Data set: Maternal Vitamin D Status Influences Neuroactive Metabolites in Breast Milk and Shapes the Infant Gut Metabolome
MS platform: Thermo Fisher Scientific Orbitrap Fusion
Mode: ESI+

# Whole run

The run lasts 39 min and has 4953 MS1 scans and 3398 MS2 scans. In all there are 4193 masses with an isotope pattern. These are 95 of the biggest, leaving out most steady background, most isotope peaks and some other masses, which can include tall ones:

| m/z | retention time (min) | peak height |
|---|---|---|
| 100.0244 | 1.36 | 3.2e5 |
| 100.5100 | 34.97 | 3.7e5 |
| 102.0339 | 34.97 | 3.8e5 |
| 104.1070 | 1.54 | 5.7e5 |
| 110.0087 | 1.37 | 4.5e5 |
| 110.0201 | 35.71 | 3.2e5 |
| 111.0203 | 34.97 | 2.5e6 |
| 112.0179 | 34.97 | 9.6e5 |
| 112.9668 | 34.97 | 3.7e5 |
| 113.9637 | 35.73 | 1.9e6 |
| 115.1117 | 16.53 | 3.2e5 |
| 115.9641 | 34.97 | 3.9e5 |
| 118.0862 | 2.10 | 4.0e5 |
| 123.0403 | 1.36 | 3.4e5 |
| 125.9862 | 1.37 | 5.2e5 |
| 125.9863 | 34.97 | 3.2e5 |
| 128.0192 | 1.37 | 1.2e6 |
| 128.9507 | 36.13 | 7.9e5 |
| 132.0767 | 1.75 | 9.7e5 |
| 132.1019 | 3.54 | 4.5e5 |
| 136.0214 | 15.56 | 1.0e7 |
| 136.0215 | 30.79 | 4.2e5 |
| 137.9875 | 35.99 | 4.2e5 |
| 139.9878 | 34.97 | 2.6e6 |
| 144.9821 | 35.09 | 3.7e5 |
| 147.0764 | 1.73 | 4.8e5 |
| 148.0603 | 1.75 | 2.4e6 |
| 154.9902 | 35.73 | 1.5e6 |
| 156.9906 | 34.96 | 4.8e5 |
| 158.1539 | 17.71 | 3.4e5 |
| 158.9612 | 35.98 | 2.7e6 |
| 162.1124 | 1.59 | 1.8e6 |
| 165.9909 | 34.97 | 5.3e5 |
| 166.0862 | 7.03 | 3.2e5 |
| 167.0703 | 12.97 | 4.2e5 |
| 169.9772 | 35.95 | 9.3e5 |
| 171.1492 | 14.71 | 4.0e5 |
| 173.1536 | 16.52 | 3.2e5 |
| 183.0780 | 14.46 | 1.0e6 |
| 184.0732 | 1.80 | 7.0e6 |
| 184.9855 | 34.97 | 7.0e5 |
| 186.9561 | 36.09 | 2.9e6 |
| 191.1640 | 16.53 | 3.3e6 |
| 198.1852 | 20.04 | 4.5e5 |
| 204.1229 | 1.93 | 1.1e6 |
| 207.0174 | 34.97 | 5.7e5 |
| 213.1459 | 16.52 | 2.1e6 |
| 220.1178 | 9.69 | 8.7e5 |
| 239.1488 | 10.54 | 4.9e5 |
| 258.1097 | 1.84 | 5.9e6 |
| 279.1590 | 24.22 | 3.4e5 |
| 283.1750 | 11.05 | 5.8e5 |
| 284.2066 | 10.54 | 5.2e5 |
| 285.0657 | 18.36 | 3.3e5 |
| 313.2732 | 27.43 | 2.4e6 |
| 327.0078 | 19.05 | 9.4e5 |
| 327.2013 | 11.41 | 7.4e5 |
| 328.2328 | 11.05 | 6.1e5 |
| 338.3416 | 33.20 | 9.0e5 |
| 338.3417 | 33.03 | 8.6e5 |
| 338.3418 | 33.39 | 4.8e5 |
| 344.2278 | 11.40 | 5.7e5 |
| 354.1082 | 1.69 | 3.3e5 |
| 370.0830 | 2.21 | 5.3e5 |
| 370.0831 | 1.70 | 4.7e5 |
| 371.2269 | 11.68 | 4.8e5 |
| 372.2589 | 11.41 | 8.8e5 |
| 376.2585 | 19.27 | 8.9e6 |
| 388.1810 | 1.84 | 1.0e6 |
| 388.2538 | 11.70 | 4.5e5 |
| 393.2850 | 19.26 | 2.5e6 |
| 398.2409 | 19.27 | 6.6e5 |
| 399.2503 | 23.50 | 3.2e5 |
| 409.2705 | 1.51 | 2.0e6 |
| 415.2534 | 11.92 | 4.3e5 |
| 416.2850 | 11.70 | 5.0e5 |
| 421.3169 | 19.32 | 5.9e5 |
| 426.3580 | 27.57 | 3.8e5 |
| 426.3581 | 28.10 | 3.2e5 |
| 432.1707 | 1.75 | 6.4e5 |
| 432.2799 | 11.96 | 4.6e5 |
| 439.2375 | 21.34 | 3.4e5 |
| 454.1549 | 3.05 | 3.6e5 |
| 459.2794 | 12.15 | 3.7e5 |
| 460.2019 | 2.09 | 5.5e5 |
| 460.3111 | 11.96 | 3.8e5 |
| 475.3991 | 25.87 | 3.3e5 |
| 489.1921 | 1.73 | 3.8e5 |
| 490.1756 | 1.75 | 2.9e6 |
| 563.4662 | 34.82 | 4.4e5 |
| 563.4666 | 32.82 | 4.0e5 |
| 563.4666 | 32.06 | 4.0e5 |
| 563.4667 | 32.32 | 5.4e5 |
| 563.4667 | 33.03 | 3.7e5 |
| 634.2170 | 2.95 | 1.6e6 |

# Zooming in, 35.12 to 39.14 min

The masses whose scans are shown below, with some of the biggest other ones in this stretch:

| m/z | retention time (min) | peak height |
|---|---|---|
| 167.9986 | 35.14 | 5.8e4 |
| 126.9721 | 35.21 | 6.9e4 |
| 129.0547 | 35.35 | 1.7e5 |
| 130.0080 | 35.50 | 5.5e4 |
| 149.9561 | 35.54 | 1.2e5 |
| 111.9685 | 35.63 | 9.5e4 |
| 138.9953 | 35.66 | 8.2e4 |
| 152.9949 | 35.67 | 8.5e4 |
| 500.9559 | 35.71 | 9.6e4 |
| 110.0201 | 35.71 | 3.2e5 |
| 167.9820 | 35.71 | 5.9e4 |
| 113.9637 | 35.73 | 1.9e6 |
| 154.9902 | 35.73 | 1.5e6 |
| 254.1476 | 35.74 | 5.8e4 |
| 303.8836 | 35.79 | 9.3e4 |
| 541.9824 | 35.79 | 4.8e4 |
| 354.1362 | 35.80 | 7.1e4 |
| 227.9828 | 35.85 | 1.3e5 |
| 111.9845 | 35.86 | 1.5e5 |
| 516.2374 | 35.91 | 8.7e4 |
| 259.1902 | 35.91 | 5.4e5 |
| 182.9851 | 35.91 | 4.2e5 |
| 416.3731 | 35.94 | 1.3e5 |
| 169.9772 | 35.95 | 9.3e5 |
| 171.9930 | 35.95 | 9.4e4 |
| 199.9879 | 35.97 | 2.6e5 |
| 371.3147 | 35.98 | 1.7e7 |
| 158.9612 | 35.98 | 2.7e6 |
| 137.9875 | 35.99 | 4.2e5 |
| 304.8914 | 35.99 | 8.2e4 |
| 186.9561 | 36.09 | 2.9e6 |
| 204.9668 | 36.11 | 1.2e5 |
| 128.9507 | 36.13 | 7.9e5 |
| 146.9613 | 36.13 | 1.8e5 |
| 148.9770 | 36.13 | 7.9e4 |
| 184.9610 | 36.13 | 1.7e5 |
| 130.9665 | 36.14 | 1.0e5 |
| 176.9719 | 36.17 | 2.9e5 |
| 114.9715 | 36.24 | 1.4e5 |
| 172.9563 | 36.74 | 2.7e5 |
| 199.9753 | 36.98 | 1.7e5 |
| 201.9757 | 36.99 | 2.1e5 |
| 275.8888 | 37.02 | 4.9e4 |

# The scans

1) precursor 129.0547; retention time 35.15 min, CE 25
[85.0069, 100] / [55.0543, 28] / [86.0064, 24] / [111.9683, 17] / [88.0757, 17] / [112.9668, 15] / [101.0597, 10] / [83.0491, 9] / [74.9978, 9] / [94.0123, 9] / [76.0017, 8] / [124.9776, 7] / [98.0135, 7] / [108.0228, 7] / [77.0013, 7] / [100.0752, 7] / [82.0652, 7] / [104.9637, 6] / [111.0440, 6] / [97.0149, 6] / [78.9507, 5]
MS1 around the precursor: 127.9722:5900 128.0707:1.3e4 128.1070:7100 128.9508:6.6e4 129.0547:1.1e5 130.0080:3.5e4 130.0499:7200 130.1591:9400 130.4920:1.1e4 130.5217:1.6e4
Composition C6H9O3+; not identified further. A better scan would help confirm this. Much of the strong signal is not assigned to this ion.

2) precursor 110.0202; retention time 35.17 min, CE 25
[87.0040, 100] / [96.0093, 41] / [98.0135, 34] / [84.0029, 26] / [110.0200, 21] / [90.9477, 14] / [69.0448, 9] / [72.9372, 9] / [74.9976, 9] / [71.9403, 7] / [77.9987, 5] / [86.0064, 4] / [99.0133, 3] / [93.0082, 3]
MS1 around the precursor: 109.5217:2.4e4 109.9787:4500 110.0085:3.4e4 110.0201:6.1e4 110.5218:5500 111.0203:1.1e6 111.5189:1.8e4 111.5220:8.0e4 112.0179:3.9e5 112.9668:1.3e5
Reads as inorganic or metal-containing ion. A better scan would help confirm this. Confidence 0.90. The spectrum may be mixed.

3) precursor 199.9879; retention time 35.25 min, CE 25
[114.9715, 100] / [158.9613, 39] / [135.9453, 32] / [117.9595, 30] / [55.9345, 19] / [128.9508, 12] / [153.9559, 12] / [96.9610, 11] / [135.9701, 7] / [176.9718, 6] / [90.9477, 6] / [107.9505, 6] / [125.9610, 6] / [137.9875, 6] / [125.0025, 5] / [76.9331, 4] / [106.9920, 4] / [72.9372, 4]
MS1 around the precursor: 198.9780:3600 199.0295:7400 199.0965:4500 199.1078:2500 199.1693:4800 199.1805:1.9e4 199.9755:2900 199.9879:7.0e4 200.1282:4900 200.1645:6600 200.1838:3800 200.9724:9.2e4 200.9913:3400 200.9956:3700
Reads as inorganic or metal-containing ion. Confidence 0.80.

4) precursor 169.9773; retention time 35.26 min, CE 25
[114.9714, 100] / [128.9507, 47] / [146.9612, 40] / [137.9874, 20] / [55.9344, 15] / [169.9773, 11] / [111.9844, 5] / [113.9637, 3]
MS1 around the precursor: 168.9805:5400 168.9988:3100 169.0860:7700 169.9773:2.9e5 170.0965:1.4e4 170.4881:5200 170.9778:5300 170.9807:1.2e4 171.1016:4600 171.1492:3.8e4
Reads as inorganic or metal-containing ion. Confidence 0.80.

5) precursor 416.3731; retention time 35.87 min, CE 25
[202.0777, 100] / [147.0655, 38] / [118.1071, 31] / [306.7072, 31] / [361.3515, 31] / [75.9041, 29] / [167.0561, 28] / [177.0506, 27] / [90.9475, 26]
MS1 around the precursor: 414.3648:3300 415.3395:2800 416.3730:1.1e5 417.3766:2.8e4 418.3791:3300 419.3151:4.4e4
Tentative composition C24H50NO4+.

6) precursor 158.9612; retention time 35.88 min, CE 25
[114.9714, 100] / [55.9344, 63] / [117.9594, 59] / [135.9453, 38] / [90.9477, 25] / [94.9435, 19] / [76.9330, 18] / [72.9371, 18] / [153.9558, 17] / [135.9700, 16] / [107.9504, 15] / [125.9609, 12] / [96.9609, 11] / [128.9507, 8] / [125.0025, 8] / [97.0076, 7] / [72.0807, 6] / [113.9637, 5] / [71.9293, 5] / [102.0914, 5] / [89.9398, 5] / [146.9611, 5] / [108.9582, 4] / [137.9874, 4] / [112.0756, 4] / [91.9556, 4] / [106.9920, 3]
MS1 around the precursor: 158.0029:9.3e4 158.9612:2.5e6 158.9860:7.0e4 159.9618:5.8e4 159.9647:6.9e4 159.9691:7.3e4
Reads as inorganic or metal-containing ion. Confidence 0.80.

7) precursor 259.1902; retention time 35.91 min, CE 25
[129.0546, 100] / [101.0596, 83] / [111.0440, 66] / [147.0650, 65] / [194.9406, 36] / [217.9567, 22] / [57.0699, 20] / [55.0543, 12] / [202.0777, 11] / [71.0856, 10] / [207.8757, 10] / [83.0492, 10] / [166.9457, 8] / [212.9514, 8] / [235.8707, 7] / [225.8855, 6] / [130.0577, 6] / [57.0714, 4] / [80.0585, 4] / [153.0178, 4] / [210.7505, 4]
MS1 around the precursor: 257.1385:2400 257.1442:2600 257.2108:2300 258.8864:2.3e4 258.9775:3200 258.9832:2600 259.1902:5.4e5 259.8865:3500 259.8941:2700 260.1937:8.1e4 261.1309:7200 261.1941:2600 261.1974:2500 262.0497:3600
[M+H]+ of C14H26O4; probably Mono(2-ethylhexyl) adipate, CCCCC(CC)COC(=O)CCCCC(=O)O or a near isomer. Confidence 0.80. Class: Fatty Acyls.
Ranked candidates for C14H26O4 [M+H]+:
  0.20 Mono(2-ethylhexyl) adipate, CCCCC(CC)COC(=O)CCCCC(=O)O
  0.04 Diisobutyl adipate, CC(C)COC(=O)CCCCC(=O)OCC(C)C
  0.76 not listed
Assigned peaks:
  m/z 147.0650 C6H11O4+
  m/z 129.0546 C6H9O3+
  m/z 111.0440 C6H7O2+
  m/z 101.0596 C5H9O2+
  m/z 83.0492 C5H7O+
  m/z 71.0856 C5H11+
  m/z 57.0699 C4H9+
  m/z 55.0543 C4H7+

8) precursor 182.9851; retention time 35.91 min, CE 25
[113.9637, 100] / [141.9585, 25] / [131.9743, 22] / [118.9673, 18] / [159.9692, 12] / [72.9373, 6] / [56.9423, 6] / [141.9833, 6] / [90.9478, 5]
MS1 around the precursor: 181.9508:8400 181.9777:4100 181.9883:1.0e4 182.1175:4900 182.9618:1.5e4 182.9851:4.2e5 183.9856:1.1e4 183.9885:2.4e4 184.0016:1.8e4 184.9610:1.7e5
Reads as inorganic or metal-containing ion. Confidence 0.80.

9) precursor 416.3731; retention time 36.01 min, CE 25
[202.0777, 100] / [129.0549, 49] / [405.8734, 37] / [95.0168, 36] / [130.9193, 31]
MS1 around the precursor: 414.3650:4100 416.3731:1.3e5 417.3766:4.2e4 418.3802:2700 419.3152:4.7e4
Tentative composition C24H50NO4+.

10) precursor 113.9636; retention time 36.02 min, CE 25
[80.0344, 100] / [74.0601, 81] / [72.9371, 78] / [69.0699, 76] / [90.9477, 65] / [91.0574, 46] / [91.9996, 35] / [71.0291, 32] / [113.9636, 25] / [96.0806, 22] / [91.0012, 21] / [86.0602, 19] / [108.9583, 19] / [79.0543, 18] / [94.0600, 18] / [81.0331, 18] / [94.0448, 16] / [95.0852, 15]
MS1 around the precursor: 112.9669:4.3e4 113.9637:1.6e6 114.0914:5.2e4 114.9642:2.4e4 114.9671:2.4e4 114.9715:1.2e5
Likely iron adduct ion: FeC2H4NO+. A better scan would help confirm this. Confidence 0.95.

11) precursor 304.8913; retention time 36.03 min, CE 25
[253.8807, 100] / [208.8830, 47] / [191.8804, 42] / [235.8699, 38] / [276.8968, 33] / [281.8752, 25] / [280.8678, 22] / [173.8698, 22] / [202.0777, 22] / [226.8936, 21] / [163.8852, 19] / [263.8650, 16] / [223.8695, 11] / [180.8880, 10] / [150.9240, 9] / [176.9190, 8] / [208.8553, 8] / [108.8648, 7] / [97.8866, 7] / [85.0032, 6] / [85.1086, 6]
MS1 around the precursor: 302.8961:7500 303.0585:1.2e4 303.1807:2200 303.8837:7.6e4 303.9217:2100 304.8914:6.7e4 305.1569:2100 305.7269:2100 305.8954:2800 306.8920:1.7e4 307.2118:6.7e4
Reads as inorganic or metal-containing ion. Confidence 0.80.

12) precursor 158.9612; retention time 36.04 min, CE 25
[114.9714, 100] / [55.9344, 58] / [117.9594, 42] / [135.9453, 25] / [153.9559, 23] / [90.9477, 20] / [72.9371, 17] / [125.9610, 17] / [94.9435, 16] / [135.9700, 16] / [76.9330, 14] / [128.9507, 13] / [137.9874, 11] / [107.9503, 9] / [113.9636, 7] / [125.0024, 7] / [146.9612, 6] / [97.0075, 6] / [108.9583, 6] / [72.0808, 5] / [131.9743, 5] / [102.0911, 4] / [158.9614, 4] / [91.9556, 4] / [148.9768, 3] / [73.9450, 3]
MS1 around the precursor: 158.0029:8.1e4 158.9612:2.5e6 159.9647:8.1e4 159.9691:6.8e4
Reads as inorganic or metal-containing ion. Confidence 0.80.

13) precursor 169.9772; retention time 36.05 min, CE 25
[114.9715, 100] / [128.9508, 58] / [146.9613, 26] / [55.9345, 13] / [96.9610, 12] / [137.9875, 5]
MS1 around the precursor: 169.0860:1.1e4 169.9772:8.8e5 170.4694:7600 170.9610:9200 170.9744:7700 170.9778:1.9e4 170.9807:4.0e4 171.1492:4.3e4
Reads as inorganic or metal-containing ion. Confidence 0.80.

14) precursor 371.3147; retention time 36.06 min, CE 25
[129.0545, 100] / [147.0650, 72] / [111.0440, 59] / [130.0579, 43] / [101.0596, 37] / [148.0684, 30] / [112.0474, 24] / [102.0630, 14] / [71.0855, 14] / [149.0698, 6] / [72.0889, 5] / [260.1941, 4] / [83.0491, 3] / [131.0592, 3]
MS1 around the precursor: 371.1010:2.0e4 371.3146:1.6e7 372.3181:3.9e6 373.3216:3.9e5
[M+H]+ of C22H42O4; probably Di(2-ethylhexyl) adipate, CCCCC(CC)COC(=O)CCCCC(=O)OCC(CC)CCCC or a near isomer. Confidence 0.87. Class: Fatty Acyls.
Ranked candidates for C22H42O4 [M+H]+:
  0.44 Di(2-ethylhexyl) adipate, CCCCC(CC)COC(=O)CCCCC(=O)OCC(CC)CCCC
  0.56 not listed
Assigned peaks:
  m/z 147.0650 C6H11O4+
  m/z 129.0545 C6H9O3+
  m/z 111.0440 C6H7O2+
  m/z 101.0596 C5H9O2+
  m/z 71.0855 C5H11+

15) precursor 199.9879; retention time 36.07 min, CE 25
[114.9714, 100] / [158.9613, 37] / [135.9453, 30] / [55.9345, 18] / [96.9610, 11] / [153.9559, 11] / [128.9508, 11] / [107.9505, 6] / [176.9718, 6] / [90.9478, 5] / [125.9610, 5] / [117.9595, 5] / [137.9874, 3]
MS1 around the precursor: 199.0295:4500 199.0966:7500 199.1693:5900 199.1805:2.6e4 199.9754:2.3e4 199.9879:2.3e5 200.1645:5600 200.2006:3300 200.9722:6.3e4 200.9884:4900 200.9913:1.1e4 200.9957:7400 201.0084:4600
Reads as inorganic or metal-containing ion. Confidence 0.80.

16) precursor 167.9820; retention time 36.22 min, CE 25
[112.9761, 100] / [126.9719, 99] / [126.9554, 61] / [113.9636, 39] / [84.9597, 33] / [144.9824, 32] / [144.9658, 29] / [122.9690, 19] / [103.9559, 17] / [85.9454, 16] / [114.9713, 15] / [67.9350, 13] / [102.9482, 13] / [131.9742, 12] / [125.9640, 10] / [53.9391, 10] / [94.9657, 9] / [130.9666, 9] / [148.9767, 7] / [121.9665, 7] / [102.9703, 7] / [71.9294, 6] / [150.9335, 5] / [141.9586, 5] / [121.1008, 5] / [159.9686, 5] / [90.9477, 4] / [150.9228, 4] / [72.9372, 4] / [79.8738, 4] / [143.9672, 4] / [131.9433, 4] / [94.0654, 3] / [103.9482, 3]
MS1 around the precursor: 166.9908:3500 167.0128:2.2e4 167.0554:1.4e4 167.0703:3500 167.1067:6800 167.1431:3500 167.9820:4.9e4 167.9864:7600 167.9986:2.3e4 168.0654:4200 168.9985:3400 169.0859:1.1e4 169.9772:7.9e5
Reads as inorganic or metal-containing ion. Confidence 0.65.

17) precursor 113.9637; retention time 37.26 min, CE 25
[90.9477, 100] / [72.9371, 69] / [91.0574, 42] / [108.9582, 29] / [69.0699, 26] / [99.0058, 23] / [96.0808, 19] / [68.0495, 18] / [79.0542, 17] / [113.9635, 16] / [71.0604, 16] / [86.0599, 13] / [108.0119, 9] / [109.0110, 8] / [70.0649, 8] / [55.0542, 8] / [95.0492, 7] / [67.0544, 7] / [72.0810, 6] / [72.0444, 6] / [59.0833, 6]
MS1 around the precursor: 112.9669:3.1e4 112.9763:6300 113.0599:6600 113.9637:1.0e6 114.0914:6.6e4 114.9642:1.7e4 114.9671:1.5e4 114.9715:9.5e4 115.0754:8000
Unknown.

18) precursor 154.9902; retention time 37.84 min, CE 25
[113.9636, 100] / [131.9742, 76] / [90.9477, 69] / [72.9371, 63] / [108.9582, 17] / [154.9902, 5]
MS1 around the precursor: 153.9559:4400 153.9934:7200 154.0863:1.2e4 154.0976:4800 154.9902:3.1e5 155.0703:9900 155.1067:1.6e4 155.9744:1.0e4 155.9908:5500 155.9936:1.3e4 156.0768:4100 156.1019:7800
Reads as inorganic or metal-containing ion. Confidence 0.80.

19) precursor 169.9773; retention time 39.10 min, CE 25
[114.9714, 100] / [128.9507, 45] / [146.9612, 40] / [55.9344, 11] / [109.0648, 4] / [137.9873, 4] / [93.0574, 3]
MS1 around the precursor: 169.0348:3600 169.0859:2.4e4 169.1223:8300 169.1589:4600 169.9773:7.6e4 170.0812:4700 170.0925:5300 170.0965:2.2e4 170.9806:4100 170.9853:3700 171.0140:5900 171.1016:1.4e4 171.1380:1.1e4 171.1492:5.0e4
Reads as inorganic or metal-containing ion. Confidence 0.80.

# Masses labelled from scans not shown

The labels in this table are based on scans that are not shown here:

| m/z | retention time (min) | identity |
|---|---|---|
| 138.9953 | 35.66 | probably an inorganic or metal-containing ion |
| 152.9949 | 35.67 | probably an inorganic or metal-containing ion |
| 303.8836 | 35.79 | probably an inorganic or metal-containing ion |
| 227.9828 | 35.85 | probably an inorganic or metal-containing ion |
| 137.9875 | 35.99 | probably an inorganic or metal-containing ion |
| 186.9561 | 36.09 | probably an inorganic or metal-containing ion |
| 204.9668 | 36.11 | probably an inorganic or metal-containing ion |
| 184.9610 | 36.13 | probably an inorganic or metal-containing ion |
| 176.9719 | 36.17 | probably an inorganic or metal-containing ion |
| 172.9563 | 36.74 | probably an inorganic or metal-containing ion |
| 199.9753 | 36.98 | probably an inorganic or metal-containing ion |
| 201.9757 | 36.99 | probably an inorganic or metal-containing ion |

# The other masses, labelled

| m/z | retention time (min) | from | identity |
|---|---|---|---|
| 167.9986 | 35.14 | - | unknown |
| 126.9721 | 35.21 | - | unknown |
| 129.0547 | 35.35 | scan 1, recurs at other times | probably C6H9O3+ (the spectrum may be mixed) (perhaps background, or a peak's tail) |
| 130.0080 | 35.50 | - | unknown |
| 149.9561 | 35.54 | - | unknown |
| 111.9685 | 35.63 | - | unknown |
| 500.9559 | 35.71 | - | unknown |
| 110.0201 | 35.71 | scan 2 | probably an inorganic or metal-containing ion |
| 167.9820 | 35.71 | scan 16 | probably an inorganic or metal-containing ion |
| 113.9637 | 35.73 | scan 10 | probably an iron adduct ion |
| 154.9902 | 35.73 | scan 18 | probably an inorganic or metal-containing ion |
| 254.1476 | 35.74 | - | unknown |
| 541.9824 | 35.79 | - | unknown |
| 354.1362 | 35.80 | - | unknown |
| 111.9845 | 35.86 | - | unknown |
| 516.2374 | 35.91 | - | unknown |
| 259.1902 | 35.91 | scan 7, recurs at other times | likely Mono(2-ethylhexyl) adipate or an isomer, C14H26O4 [M+H]+, usually a lab contaminant (perhaps background, or a peak's tail) |
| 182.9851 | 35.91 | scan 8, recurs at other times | probably an inorganic or metal-containing ion (perhaps background, or a peak's tail) |
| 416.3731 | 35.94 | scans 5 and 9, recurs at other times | tentatively C24H50NO4+ (perhaps background, or a peak's tail) |
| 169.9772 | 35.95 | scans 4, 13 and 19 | probably an inorganic or metal-containing ion |
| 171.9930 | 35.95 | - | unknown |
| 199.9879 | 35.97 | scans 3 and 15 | probably an inorganic or metal-containing ion |
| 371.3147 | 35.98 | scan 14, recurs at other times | likely Di(2-ethylhexyl) adipate or an isomer, C22H42O4 [M+H]+, usually a lab contaminant (perhaps background, or a peak's tail) |
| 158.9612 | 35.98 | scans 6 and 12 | probably an inorganic or metal-containing ion |
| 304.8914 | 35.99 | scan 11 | probably an inorganic or metal-containing ion |
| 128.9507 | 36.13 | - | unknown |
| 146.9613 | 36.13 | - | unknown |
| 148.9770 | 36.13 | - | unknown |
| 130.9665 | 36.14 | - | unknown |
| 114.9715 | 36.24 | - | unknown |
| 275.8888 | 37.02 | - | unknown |